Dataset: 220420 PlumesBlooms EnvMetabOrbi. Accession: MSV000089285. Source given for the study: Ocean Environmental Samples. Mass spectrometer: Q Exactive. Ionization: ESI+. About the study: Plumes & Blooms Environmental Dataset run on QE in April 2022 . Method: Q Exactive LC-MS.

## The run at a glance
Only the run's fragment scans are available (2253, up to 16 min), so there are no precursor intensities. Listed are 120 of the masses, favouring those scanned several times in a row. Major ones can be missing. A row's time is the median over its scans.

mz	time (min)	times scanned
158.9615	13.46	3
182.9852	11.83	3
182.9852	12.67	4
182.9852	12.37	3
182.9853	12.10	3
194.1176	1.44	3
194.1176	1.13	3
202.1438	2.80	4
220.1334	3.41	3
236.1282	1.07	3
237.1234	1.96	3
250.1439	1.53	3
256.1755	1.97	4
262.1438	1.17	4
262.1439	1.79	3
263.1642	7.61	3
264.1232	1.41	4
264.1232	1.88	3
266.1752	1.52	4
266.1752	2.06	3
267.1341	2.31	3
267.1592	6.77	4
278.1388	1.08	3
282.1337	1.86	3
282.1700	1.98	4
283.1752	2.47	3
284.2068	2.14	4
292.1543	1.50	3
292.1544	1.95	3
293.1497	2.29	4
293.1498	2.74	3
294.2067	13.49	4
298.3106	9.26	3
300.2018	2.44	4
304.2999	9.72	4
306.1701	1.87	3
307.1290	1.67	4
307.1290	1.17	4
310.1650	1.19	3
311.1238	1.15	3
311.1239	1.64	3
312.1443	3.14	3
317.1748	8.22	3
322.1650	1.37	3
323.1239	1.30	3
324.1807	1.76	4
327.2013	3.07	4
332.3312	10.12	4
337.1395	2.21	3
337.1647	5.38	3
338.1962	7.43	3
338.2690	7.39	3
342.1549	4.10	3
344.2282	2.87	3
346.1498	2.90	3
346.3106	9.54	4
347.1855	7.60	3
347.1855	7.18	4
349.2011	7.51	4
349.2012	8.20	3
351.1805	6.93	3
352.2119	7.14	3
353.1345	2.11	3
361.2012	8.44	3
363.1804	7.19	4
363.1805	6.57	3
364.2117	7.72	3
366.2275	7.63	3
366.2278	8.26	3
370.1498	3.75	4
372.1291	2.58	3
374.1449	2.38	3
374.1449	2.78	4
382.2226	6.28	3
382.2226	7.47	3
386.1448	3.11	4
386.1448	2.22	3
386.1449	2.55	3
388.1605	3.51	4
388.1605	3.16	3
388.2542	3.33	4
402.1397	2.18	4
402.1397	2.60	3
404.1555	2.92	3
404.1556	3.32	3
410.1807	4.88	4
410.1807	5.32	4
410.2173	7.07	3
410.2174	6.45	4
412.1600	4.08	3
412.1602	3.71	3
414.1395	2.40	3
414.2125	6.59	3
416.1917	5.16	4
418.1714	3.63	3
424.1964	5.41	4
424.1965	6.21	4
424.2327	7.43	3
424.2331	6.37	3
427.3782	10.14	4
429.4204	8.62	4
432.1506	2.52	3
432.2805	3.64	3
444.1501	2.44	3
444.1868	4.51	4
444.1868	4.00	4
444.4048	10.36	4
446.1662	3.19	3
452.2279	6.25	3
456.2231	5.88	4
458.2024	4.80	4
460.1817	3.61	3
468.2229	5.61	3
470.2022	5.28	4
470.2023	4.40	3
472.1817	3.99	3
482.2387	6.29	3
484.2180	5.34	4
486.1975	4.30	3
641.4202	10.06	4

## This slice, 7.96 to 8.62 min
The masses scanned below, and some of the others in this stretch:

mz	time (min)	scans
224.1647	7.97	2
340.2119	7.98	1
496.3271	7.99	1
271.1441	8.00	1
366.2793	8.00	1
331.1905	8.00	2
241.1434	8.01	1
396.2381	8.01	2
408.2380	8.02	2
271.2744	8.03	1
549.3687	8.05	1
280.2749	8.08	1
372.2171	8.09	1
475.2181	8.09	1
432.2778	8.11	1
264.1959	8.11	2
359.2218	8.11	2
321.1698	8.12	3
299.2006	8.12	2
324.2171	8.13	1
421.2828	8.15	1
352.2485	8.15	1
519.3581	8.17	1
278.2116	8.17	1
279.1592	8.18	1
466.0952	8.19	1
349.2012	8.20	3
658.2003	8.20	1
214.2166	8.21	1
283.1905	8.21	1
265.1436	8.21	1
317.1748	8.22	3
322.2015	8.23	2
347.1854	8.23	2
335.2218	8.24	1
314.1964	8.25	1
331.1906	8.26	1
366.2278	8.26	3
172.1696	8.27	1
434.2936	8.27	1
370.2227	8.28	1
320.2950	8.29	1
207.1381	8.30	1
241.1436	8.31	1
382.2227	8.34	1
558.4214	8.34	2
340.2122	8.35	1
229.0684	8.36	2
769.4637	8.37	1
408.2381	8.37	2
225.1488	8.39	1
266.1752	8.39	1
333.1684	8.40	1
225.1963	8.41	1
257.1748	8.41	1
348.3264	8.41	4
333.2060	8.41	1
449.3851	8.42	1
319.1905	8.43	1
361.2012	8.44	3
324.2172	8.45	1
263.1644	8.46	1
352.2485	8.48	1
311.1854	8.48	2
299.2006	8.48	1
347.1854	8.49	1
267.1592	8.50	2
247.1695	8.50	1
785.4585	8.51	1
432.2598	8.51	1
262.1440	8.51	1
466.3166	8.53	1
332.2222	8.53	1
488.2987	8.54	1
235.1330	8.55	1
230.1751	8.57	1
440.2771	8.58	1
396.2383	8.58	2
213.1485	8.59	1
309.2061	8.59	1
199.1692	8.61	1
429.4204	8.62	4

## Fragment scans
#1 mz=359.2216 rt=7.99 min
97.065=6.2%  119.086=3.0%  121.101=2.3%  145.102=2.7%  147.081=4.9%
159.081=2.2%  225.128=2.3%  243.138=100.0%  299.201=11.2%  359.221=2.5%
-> Composition C22H31O4+; not identified further.
Peaks: 97.065: C6H9O+; 147.081: C10H11O+; 243.138: C16H19O2+ (C6H12O2 lost); 299.201: C20H27O2+ (C2H4O2 lost); 359.221: C22H31O4+ precursor

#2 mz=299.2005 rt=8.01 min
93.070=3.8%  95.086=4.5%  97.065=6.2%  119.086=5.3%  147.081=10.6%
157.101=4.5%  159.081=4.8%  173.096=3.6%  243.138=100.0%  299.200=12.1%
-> Ion formula probably C20H27O2+.
Peaks: 95.086: C7H11+; 97.065: C6H9O+; 119.086: C9H11+ (C11H16O2 lost); 147.081: C10H11O+ (C10H16O lost); 157.101: C12H13+ (C8H14O2 lost); 159.081: C11H11O+ (C9H16O lost); 243.138: C16H19O2+ (C4H8 lost); 299.200: C20H27O2+ precursor

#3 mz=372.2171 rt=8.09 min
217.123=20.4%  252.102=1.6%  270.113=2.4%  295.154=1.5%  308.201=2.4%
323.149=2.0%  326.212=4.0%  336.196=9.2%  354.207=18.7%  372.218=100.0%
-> Composition C22H30NO4+; not identified further.
Peaks: 217.123: C14H17O2+ (C8H13NO2 lost); 270.113: C16H16NO3+ (C6H14O lost); 308.201: C21H26NO+ (CH2O2 + H2O lost); 326.212: C21H28NO2+ (CH2O2 lost); 336.196: C22H26NO2+ (2 H2O lost); 354.207: C22H28NO3+ (H2O lost); 372.218: C22H30NO4+ precursor

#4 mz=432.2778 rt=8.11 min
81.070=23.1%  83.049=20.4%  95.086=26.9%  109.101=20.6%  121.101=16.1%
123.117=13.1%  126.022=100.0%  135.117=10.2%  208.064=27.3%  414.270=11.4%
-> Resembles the [M+H]+ spectrum of FA 20:3 amide of taurine (m/z 414.2673); the precursor differs by +H2O. (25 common, 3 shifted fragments) Ion formula C22H42NO5S+. The formula is firmer than the structure.
Peaks: 81.070: C6H9+; 95.086: C7H11+; 109.101: C8H13+; 121.101: C9H13+; 123.117: C9H15+; 126.022: C2H8NO3S+; 135.117: C10H15+; 208.064: C7H14NO4S+

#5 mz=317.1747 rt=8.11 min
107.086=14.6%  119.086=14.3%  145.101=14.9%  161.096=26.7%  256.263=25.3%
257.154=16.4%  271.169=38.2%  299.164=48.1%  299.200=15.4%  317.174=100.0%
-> Composition C19H25O4+; not identified further.
Peaks: 107.086: C8H11+; 119.086: C9H11+ (C10H14O4 lost); 145.101: C11H13+ (C8H12O4 lost); 161.096: C11H13O+ (C8H12O3 lost); 257.154: C17H21O2+ (C2H4O2 lost); 271.169: C18H23O2+ (CH2O2 lost); 299.164: C19H23O3+ (H2O lost); 317.174: C19H25O4+ precursor

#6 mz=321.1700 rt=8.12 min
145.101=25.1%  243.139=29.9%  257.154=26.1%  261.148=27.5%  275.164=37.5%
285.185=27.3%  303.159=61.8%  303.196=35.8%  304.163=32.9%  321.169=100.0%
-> Likely formula C18H24O5 ([M+H]+, ion C18H25O5+).
Peaks: 145.101: C11H13+ (C7H12O5 lost); 243.139: C16H19O2+ (C2H6O3 lost); 257.154: C17H21O2+ (CH2O2 + H2O lost); 261.148: C16H21O3+ (C2H4O2 lost); 275.164: C17H23O3+ (CH2O2 lost); 303.159: C18H23O4+ (H2O lost); 321.169: C18H25O5+ precursor

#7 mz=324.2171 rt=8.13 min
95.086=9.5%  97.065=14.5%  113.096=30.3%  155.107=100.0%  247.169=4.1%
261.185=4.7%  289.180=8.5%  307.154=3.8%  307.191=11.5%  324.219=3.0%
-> Likely formula C18H26O4 ([M+NH4]+, ion C18H30NO4+).
Peaks: 95.086: C7H11+; 97.065: C6H9O+; 113.096: C7H13O+; 155.107: C9H15O2+ (C9H15NO2 lost); 247.169: C16H23O2+ (C2H7NO2 lost); 261.185: C17H25O2+ (CH5NO2 lost); 289.180: C18H25O3+ (H2O + NH3 lost); 307.191: C18H27O4+ (NH3 lost); 324.219: C18H30NO4+ precursor

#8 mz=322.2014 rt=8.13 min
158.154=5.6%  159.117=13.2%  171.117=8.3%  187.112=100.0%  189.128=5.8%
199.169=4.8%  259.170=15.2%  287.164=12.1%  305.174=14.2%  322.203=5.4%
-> Composition C18H28NO4+; not identified further.
Peaks: 158.154: C9H20NO+ (C9H8O3 lost); 159.117: C12H15+ (C6H13NO4 lost); 171.117: C13H15+ (C5H13NO4 lost); 187.112: C13H15O+ (C5H13NO3 lost); 189.128: C13H17O+ (C5H11NO3 lost); 199.169: C12H23O2+ (C6H5NO2 lost); 259.170: C17H23O2+ (CH5NO2 lost); 287.164: C18H23O3+ (H2O + NH3 lost); 305.174: C18H25O4+ (NH3 lost); 322.203: C18H28NO4+ precursor

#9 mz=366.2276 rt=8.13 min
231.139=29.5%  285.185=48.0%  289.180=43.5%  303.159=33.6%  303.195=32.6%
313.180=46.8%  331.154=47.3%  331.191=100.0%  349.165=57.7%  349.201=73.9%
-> Likely formula C20H28O5 ([M+NH4]+, ion C20H32NO5+).
Peaks: 231.139: C15H19O2+ (C5H13NO3 lost); 285.185: C19H25O2+; 289.180: C18H25O3+ (C2H7NO2 lost); 303.159: C18H23O4+; 303.195: C19H27O3+ (CH5NO2 lost); 313.180: C20H25O3+ (2 H2O + NH3 lost); 331.191: C20H27O4+ (H2O + NH3 lost); 349.201: C20H29O5+ (NH3 lost)

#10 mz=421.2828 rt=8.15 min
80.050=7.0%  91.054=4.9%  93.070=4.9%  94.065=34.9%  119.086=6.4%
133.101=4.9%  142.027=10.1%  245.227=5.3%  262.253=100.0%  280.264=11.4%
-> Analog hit: Sphingosyl PE (d18:1) | CCCCCCCCCCCCCC=CC(O)C(N)COP(=O)([O-])OCC[NH3+] | [M+H]+ | delta -2.0157 | -H2. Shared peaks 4, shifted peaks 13. So [M+H]+ of C20H41N2O5P. The link is tentative.
Peaks: 80.050: C5H6N+; 91.054: C7H7+; 93.070: C7H9+; 94.065: C6H8N+; 119.086: C9H11+; 133.101: C10H13+; 142.027: C2H9NO4P+; 245.227: C18H29+; 262.253: C18H32N+; 280.264: C18H34NO+ (C2H8NO4P lost)

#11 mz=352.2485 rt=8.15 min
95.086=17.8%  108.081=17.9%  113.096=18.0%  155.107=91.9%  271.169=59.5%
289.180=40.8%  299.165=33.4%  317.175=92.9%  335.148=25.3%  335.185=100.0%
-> Likely formula C20H30O4 ([M+NH4]+, ion C20H34NO4+).
Peaks: 95.086: C7H11+; 113.096: C7H13O+; 155.107: C9H15O2+ (C11H19NO2 lost); 271.169: C18H23O2+; 289.180: C18H25O3+

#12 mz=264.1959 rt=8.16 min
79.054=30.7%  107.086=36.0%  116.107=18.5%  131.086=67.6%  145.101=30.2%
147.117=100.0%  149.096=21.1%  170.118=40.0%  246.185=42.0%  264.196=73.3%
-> Composition C16H26NO2+; not identified further.
Peaks: 79.054: C6H7+ (C10H19NO2 lost); 107.086: C8H11+ (C8H15NO2 lost); 116.107: C6H14NO+ (C10H12O lost); 131.086: C10H11+ (C6H15NO2 lost); 145.101: C11H13+ (C5H13NO2 lost); 147.117: C11H15+ (C5H11NO2 lost); 149.096: C10H13O+ (C6H13NO lost); 170.118: C9H16NO2+ (C7H10 lost); 246.185: C16H24NO+ (H2O lost); 264.196: C16H26NO2+ precursor

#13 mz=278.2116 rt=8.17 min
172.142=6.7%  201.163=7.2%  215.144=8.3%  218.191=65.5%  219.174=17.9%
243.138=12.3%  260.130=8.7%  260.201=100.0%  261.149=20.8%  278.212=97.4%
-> Composition C17H28NO2+; not identified further.
Peaks: 201.163: C15H21+ (C2H7NO2 lost); 215.144: C15H19O+; 218.191: C15H24N+ (C2H4O2 lost); 219.174: C15H23O+ (C2H5NO lost); 260.201: C17H26NO+ (H2O lost); 278.212: C17H28NO2+ precursor

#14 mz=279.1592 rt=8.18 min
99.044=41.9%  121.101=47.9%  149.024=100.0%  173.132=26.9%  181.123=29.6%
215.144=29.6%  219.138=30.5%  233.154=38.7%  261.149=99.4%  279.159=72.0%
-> Likely formula C16H22O4 ([M+H]+, ion C16H23O4+).
Peaks: 99.044: C5H7O2+ (C11H16O2 lost); 121.101: C9H13+ (C7H10O4 lost); 149.024: C8H5O3+ (C8H18O lost); 173.132: C13H17+ (C3H6O4 lost); 181.123: C11H17O2+ (C5H6O2 lost); 215.144: C15H19O+ (CH2O2 + H2O lost); 219.138: C14H19O2+ (C2H4O2 lost); 233.154: C15H21O2+ (CH2O2 lost); 261.149: C16H21O3+ (H2O lost); 279.159: C16H23O4+ precursor

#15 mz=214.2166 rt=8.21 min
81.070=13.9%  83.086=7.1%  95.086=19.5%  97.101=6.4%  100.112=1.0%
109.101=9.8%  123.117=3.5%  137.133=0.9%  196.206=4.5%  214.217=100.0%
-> Likely formula C13H27NO ([M+H]+, ion C13H28NO+).
Ranked candidates for C13H27NO [M+H]+: 2-aminotridec-4-en-1-ol, CCCCCCCCC=CCC(N)CO, p=0.23; 13-aminotridecan-2-one, CC(=O)CCCCCCCCCCCN, p=0.13; 11-(oxiran-2-yl)undecan-1-amine, NCCCCCCCCCCCC1CO1, p=0.08; something else, p=0.56
Peaks: 81.070: C6H9+; 83.086: C6H11+ (C7H17NO lost); 95.086: C7H11+; 97.101: C7H13+ (C6H15NO lost); 100.112: C6H14N+ (C7H14O lost); 109.101: C8H13+; 137.133: C10H17+; 196.206: C13H26N+ (H2O lost); 214.217: C13H28NO+ precursor

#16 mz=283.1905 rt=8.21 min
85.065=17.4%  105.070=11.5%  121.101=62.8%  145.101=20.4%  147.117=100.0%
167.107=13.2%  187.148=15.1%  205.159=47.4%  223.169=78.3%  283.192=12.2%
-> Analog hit: 1-Naphthalenepentanoic acid, decahydro-5-(methoxycarbonyl)-beta,5,8a-trimethyl-2-methylene- | C=C1CCC2C(C)(C(=O)OC)CCCC2(C)C1CCC(C)CC(=O)O | [M+H]+ | delta -68.0626 | -C5H8. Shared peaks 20, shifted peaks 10. Likely C16H26O4, observed as [M+H]+. Treat the relationship as a lead only.
Peaks: 105.070: C8H9+ (C8H18O4 lost); 121.101: C9H13+ (C7H14O4 lost); 145.101: C11H13+; 147.117: C11H15+ (C5H12O4 lost); 167.107: C10H15O2+ (C6H12O2 lost); 187.148: C14H19+; 205.159: C14H21O+ (C2H6O3 lost); 223.169: C14H23O2+ (C2H4O2 lost); 283.192: C16H27O4+ precursor

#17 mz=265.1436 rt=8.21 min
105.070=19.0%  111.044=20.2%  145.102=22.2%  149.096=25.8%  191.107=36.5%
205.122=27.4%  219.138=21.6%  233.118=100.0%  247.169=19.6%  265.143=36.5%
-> Composition C15H21O4+; not identified further.
Peaks: 105.070: C8H9+ (C7H12O4 lost); 111.044: C6H7O2+ (C9H14O2 lost); 145.102: C11H13+ (C4H8O4 lost); 149.096: C10H13O+ (C5H8O3 lost); 191.107: C12H15O2+ (C3H6O2 lost); 205.122: C13H17O2+ (C2H4O2 lost); 219.138: C14H19O2+ (CH2O2 lost); 233.118: C14H17O3+ (CH4O lost); 265.143: C15H21O4+ precursor

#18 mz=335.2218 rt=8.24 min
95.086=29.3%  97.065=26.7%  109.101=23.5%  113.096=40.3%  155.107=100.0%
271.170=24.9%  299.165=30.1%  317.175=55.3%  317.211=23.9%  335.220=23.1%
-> Composition C20H31O4+; not identified further.
Peaks: 95.086: C7H11+; 97.065: C6H9O+; 109.101: C8H13+; 113.096: C7H13O+; 155.107: C9H15O2+ (C11H16O2 lost); 271.170: C18H23O2+; 317.211: C20H29O3+ (H2O lost); 335.220: C20H31O4+ precursor

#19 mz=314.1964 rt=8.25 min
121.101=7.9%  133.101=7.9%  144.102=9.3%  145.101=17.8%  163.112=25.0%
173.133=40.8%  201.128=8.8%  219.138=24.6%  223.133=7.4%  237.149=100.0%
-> Composition C16H28NO5+; not identified further.
Peaks: 121.101: C9H13+ (C7H15NO5 lost); 133.101: C10H13+ (C6H15NO5 lost); 145.101: C11H13+; 163.112: C11H15O+ (C5H13NO4 lost); 173.133: C13H17+; 201.128: C14H17O+; 219.138: C14H19O2+; 223.133: C13H19O3+ (C3H9NO2 lost); 237.149: C14H21O3+ (C2H7NO2 lost)

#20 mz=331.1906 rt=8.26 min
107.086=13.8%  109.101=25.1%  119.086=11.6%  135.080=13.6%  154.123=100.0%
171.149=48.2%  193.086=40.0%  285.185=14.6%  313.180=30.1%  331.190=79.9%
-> Comes out with scan 9, and the two masses fit one molecule, C20H28O5, as [M+NH4]+ there and [M+H-H2O]+ here. That would make the ion C20H27O4+.
Peaks: 107.086: C8H11+; 109.101: C8H13+; 119.086: C9H11+; 135.080: C9H11O+ (C11H16O3 lost); 193.086: C11H13O3+ (C9H14O lost); 285.185: C19H25O2+ (CH2O2 lost); 313.180: C20H25O3+ (H2O lost); 331.190: C20H27O4+ precursor

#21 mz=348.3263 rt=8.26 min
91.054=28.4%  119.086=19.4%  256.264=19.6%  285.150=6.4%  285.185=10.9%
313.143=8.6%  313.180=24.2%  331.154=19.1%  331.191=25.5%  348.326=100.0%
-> Composition C23H42NO+; not identified further.

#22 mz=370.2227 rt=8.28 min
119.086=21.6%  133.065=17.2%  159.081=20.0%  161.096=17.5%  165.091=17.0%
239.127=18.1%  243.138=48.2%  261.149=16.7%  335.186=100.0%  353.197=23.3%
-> Likely formula C19H28O6 ([M+NH4]+, ion C19H32NO6+).
Peaks: 119.086: C9H11+; 133.065: C9H9O+; 159.081: C11H11O+; 161.096: C11H13O+; 165.091: C10H13O2+; 239.127: C13H19O4+ (C6H13NO2 lost); 243.138: C16H19O2+; 261.149: C16H21O3+; 335.186: C19H27O5+ (H2O + NH3 lost); 353.197: C19H29O6+ (NH3 lost)

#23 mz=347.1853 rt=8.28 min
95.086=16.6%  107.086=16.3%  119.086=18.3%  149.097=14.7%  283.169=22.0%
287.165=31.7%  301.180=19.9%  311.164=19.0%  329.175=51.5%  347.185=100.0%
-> Composition C20H27O5+; not identified further.
Peaks: 95.086: C7H11+; 107.086: C8H11+; 119.086: C9H11+; 149.097: C10H13O+ (C10H14O4 lost); 283.169: C19H23O2+ (CH2O2 + H2O lost); 287.165: C18H23O3+ (C2H4O2 lost); 301.180: C19H25O3+ (CH2O2 lost); 311.164: C20H23O3+ (2 H2O lost); 329.175: C20H25O4+ (H2O lost); 347.185: C20H27O5+ precursor

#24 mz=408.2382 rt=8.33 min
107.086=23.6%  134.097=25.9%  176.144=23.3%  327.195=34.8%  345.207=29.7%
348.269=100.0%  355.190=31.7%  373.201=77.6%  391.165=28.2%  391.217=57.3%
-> Composition C22H34NO6+; not identified further.
Peaks: 107.086: C8H11+; 176.144: C12H18N+; 327.195: C21H27O3+; 345.207: C21H29O4+ (CH5NO2 lost); 355.190: C22H27O4+ (2 H2O + NH3 lost); 373.201: C22H29O5+ (H2O + NH3 lost)

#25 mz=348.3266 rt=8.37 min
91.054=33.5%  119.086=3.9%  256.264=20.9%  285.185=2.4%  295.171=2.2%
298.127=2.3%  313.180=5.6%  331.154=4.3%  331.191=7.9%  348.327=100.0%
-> Composition C23H42NO+; not identified further. A better scan would help confirm this.
Peaks: 91.054: C7H7+; 119.086: C9H11+; 256.264: C16H34NO+ (C7H8 lost); 348.327: C23H42NO+ precursor

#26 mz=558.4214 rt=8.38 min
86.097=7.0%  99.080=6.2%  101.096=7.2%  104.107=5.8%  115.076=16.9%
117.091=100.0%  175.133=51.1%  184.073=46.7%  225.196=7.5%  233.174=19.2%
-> Fragments with one fitting formula: 117.091 C6H13O2+, 115.076 C6H11O2+, 104.107 C5H14NO+, 101.096 C6H13O+, 99.080 C6H11O+, 86.097 C5H12N+. No confident formula. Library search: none.

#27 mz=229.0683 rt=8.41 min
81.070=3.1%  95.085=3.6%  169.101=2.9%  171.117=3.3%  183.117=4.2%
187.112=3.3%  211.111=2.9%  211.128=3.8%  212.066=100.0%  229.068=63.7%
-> Likely formula C14H12OS ([M+H]+, ion C14H13OS+).
Ranked candidates for C14H12OS [M+H]+: 2,8-dimethyldibenzothiophene 5-oxide, Cc1ccc2c(c1)-c1cc(C)ccc1S2=O, p=0.16; 2-methyl-9H-thioxanthene 10-oxide, Cc1ccc2c(c1)Cc1ccccc1S2=O, p=0.05; 2-methylsulfinyl-9H-fluorene, CS(=O)c1ccc2c(c1)Cc1ccccc1-2, p=0.03; 3,7-dimethyldibenzothiophene 5-oxide, Cc1ccc2c(c1)S(=O)c1cc(C)ccc1-2, p=0.03; something else, p=0.73
Peaks: 212.066: C14H12S+•; 229.068: C14H13OS+ precursor

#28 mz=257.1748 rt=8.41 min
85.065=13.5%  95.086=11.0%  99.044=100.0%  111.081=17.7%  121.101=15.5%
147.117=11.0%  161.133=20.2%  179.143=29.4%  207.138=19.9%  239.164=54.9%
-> Composition C14H25O4+; not identified further.
Peaks: 85.065: C5H9O+ (C9H16O3 lost); 95.086: C7H11+ (C7H14O4 lost); 99.044: C5H7O2+ (C9H18O2 lost); 111.081: C7H11O+ (C7H14O3 lost); 121.101: C9H13+ (C5H12O4 lost); 147.117: C11H15+; 161.133: C12H17+; 179.143: C12H19O+ (C2H6O3 lost); 207.138: C13H19O2+; 239.164: C14H23O3+ (H2O lost)

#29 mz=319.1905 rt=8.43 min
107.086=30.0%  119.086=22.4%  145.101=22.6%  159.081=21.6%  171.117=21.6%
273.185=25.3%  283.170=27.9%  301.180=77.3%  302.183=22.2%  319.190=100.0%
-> Composition C19H27O4+; not identified further.
Peaks: 107.086: C8H11+; 119.086: C9H11+; 145.101: C11H13+ (C8H14O4 lost); 159.081: C11H11O+ (C8H16O3 lost); 171.117: C13H15+ (C6H12O4 lost); 273.185: C18H25O2+ (CH2O2 lost); 283.170: C19H23O2+ (2 H2O lost); 301.180: C19H25O3+ (H2O lost); 319.190: C19H27O4+ precursor

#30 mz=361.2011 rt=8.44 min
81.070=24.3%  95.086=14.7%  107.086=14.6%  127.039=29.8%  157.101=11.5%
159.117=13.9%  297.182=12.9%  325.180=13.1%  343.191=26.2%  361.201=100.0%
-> Composition C21H29O5+; not identified further.
Peaks: 81.070: C6H9+; 95.086: C7H11+; 107.086: C8H11+; 127.039: C6H7O3+; 157.101: C12H13+; 159.117: C12H15+; 325.180: C21H25O3+ (2 H2O lost); 343.191: C21H27O4+ (H2O lost); 361.201: C21H29O5+ precursor

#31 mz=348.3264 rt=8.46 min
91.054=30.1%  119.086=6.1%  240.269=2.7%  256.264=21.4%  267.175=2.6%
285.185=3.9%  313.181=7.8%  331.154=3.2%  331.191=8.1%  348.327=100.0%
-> Composition C23H42NO+; not identified further. Likely class: Benzene and substituted derivatives. A better scan would help confirm this.
Peaks: 91.054: C7H7+; 119.086: C9H11+; 240.269: C16H34N+ (C7H8O lost); 256.264: C16H34NO+ (C7H8 lost); 348.327: C23H42NO+ precursor

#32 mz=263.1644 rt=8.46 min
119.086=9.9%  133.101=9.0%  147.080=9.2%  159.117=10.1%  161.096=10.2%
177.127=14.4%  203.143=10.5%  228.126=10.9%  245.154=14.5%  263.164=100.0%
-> Composition C16H23O3+; not identified further.
Peaks: 119.086: C9H11+ (C7H12O3 lost); 133.101: C10H13+ (C6H10O3 lost); 147.080: C10H11O+ (C6H12O2 lost); 159.117: C12H15+ (C4H8O3 lost); 161.096: C11H13O+ (C5H10O2 lost); 177.127: C12H17O+ (C4H6O2 lost); 203.143: C14H19O+ (C2H4O2 lost); 245.154: C16H21O2+ (H2O lost); 263.164: C16H23O3+ precursor

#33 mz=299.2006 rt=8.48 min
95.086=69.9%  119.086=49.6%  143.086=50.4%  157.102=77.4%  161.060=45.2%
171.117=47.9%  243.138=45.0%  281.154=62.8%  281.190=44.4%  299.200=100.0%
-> Composition C20H27O2+; not identified further.
Peaks: 95.086: C7H11+; 119.086: C9H11+ (C11H16O2 lost); 143.086: C11H11+ (C9H16O2 lost); 157.102: C12H13+ (C8H14O2 lost); 161.060: C10H9O2+ (C10H18 lost); 171.117: C13H15+ (C7H12O2 lost); 243.138: C16H19O2+ (C4H8 lost); 281.190: C20H25O+ (H2O lost); 299.200: C20H27O2+ precursor

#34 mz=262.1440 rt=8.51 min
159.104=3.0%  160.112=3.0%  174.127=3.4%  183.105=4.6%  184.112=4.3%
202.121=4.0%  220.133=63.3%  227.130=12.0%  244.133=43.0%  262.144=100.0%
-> Likely formula C15H19NO3 ([M+H]+, ion C15H20NO3+).
Peaks: 160.112: C11H14N+ (C4H6O3 lost); 184.112: C13H14N+ (C2H6O3 lost); 220.133: C13H18NO2+ (C2H2O lost); 227.130: C15H17NO+•; 244.133: C15H18NO2+ (H2O lost); 262.144: C15H20NO3+ precursor

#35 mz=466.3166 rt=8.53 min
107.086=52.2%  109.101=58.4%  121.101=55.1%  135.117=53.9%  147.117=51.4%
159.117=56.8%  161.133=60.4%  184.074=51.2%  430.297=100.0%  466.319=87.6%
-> Level 4: C26H44NO6+.
Peaks: 107.086: C8H11+; 109.101: C8H13+; 121.101: C9H13+; 135.117: C10H15+; 147.117: C11H15+; 159.117: C12H15+; 161.133: C12H17+; 430.297: C26H40NO4+ (2 H2O lost); 466.319: C26H44NO6+ precursor

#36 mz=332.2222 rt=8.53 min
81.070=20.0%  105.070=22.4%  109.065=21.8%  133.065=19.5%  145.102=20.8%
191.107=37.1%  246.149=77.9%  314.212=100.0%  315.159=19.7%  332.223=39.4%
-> Composition C20H30NO3+; not identified further.
Peaks: 81.070: C6H9+; 105.070: C8H9+; 109.065: C7H9O+; 133.065: C9H9O+ (C11H21NO2 lost); 145.102: C11H13+ (C9H17NO3 lost); 191.107: C12H15O2+ (C8H15NO lost); 246.149: C15H20NO2+ (C5H10O lost); 314.212: C20H28NO2+ (H2O lost); 332.223: C20H30NO3+ precursor

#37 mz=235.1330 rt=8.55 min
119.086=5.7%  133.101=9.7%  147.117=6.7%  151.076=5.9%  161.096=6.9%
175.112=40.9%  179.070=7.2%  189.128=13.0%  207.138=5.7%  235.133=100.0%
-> Composition C14H19O3+; not identified further.
Peaks: 119.086: C9H11+ (C5H8O3 lost); 133.101: C10H13+ (C4H6O3 lost); 147.117: C11H15+ (C3H4O3 lost); 151.076: C9H11O2+ (C5H8O lost); 161.096: C11H13O+ (C3H6O2 lost); 175.112: C12H15O+ (C2H4O2 lost); 179.070: C10H11O3+ (C4H8 lost); 189.128: C13H17O+ (CH2O2 lost); 207.138: C13H19O2+ (CO lost); 235.133: C14H19O3+ precursor

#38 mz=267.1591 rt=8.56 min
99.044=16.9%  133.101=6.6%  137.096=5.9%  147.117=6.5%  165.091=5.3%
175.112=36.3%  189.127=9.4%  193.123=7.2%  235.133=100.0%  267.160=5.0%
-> Likely formula C15H22O4 ([M+H]+, ion C15H23O4+).
Peaks: 99.044: C5H7O2+ (C10H16O2 lost); 133.101: C10H13+ (C5H10O4 lost); 137.096: C9H13O+ (C6H10O3 lost); 147.117: C11H15+ (C4H8O4 lost); 165.091: C10H13O2+ (C5H10O2 lost); 175.112: C12H15O+ (C3H8O3 lost); 189.127: C13H17O+ (C2H6O3 lost); 193.123: C12H17O2+ (C3H6O2 lost); 235.133: C14H19O3+ (CH4O lost); 267.160: C15H23O4+ precursor

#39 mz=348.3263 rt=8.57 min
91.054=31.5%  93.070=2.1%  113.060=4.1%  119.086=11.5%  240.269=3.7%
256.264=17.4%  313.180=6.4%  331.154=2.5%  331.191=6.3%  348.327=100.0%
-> Likely formula C23H42NO ([M]+, ion C23H42NO+).
Ranked candidates for C23H42NO [M]+: CCCCCCCCCCCCC(O)C[N+](C)(C)Cc1ccccc1 (in silico), p=0.11; something else, p=0.89
Peaks: 91.054: C7H7+; 93.070: C7H9+; 119.086: C9H11+; 240.269: C16H34N+ (C7H8O lost); 256.264: C16H34NO+ (C7H8 lost); 348.327: C23H42NO+ precursor

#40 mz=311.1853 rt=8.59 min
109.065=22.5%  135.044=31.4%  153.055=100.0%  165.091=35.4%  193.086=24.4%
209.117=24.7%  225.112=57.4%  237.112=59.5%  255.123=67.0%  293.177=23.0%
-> Composition C17H27O5+; not identified further.
Peaks: 109.065: C7H9O+; 135.044: C8H7O2+ (C9H20O3 lost); 153.055: C8H9O3+ (C9H18O2 lost); 165.091: C10H13O2+ (C7H14O3 lost); 193.086: C11H13O3+ (C6H14O2 lost); 209.117: C12H17O3+ (C5H10O2 lost); 225.112: C12H17O4+ (C5H10O lost); 237.112: C13H17O4+ (C4H10O lost); 255.123: C13H19O5+ (C4H8 lost)

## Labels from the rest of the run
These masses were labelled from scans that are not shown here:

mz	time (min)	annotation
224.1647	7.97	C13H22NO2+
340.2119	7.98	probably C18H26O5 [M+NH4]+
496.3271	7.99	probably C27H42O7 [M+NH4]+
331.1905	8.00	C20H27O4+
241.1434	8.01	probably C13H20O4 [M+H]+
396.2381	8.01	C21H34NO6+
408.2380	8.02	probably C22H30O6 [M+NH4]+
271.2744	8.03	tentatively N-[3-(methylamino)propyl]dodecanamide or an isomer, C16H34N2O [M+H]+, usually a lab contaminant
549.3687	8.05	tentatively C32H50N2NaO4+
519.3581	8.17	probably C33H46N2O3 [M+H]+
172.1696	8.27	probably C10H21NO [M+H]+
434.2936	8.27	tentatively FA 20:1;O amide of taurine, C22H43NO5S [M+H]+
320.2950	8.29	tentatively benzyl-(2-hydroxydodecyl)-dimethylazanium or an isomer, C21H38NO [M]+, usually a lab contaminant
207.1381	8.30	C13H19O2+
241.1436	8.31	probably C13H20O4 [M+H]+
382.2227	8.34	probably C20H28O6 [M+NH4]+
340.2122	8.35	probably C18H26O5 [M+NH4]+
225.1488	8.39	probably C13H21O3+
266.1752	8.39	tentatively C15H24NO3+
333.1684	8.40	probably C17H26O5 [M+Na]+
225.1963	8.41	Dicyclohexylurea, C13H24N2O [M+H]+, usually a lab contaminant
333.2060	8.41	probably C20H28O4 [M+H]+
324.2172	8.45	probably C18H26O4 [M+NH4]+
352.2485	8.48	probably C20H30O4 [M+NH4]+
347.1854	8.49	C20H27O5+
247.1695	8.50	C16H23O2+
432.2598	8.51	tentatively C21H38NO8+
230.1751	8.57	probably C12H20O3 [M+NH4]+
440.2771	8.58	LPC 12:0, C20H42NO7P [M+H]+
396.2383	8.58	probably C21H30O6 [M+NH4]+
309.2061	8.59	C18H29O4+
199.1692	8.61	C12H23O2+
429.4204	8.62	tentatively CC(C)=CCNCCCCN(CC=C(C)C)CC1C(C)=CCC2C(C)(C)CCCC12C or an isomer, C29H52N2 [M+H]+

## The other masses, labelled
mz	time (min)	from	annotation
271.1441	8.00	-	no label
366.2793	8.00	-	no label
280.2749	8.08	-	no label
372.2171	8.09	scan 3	C22H30NO4+
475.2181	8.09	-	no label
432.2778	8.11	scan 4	C22H42NO5S+
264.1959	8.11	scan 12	C16H26NO2+
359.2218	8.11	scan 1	C22H31O4+
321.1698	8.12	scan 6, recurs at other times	probably C18H24O5 [M+H]+ (perhaps background, or a peak's tail)
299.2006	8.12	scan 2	tentatively C20H27O2+
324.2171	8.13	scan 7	probably C18H26O4 [M+NH4]+
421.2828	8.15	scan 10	probably C20H41N2O5P [M+H]+
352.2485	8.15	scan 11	probably C20H30O4 [M+NH4]+
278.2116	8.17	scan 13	C17H28NO2+
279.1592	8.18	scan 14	probably C16H22O4 [M+H]+
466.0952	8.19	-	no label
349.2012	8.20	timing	probably [M+H]+ of the molecule that gives 366.2278 (C20H28O5)
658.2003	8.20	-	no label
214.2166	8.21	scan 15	probably C13H27NO [M+H]+
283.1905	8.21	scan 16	probably C16H26O4 [M+H]+
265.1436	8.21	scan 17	C15H21O4+
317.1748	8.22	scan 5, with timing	probably [M+H-2H2O]+ of the molecule that gives 370.2227 (C19H28O6)
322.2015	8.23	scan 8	C18H28NO4+
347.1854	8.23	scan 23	C20H27O5+
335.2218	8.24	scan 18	C20H31O4+
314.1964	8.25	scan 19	C16H28NO5+
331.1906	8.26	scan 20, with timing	probably [M+H-H2O]+ of the molecule that gives 366.2278 (C20H28O5)
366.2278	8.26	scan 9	probably C20H28O5 [M+NH4]+
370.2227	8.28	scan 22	probably C19H28O6 [M+NH4]+
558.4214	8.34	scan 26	no label
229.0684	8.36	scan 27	probably C14H12OS [M+H]+
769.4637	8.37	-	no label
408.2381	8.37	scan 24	C22H34NO6+
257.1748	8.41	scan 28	C14H25O4+
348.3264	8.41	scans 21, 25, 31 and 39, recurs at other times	probably C23H42NO [M]+ (perhaps background, or a peak's tail)
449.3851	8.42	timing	probably [2M+H]+ of the molecule that gives 225.1963 (Dicyclohexylurea), usually a lab contaminant
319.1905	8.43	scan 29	C19H27O4+
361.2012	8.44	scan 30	C21H29O5+
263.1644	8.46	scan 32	C16H23O3+
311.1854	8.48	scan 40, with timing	probably [M+H]+ of the molecule that gives 333.1684 (C17H26O5)
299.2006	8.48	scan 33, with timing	probably [M+H-2H2O]+ of the molecule that gives 352.2485 (C20H30O4)
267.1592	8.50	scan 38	probably C15H22O4 [M+H]+
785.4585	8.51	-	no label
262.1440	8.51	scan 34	probably C15H19NO3 [M+H]+
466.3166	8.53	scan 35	C26H44NO6+
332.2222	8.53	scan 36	C20H30NO3+
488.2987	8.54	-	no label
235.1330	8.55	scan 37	C14H19O3+
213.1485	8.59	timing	probably [M+H]+ of the molecule that gives 230.1751 (C12H20O3)

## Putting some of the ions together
- At 8.26 min, 3 masses probably come from one molecule, C20H28O5: 366.2278 [M+NH4]+, 349.2012 [M+H]+ and 331.1906 [M+H-H2O]+.
- At 8.28 min, 2 masses probably come from one molecule, C19H28O6: 370.2227 [M+NH4]+ and 317.1748 [M+H-2H2O]+.
- At 8.40 min, 2 masses probably come from one molecule, C17H26O5: 333.1684 [M+Na]+ and 311.1854 [M+H]+.
- At 8.41 min, 2 masses probably come from one molecule, Dicyclohexylurea (C13H24N2O), usually a lab contaminant: 225.1963 [M+H]+ and 449.3851 [2M+H]+.
- At 8.48 min, 2 masses probably come from one molecule, C20H30O4: 352.2485 [M+NH4]+ and 299.2006 [M+H-2H2O]+.
- At 8.57 min, 2 masses probably come from one molecule, C12H20O3: 230.1751 [M+NH4]+ and 213.1485 [M+H]+.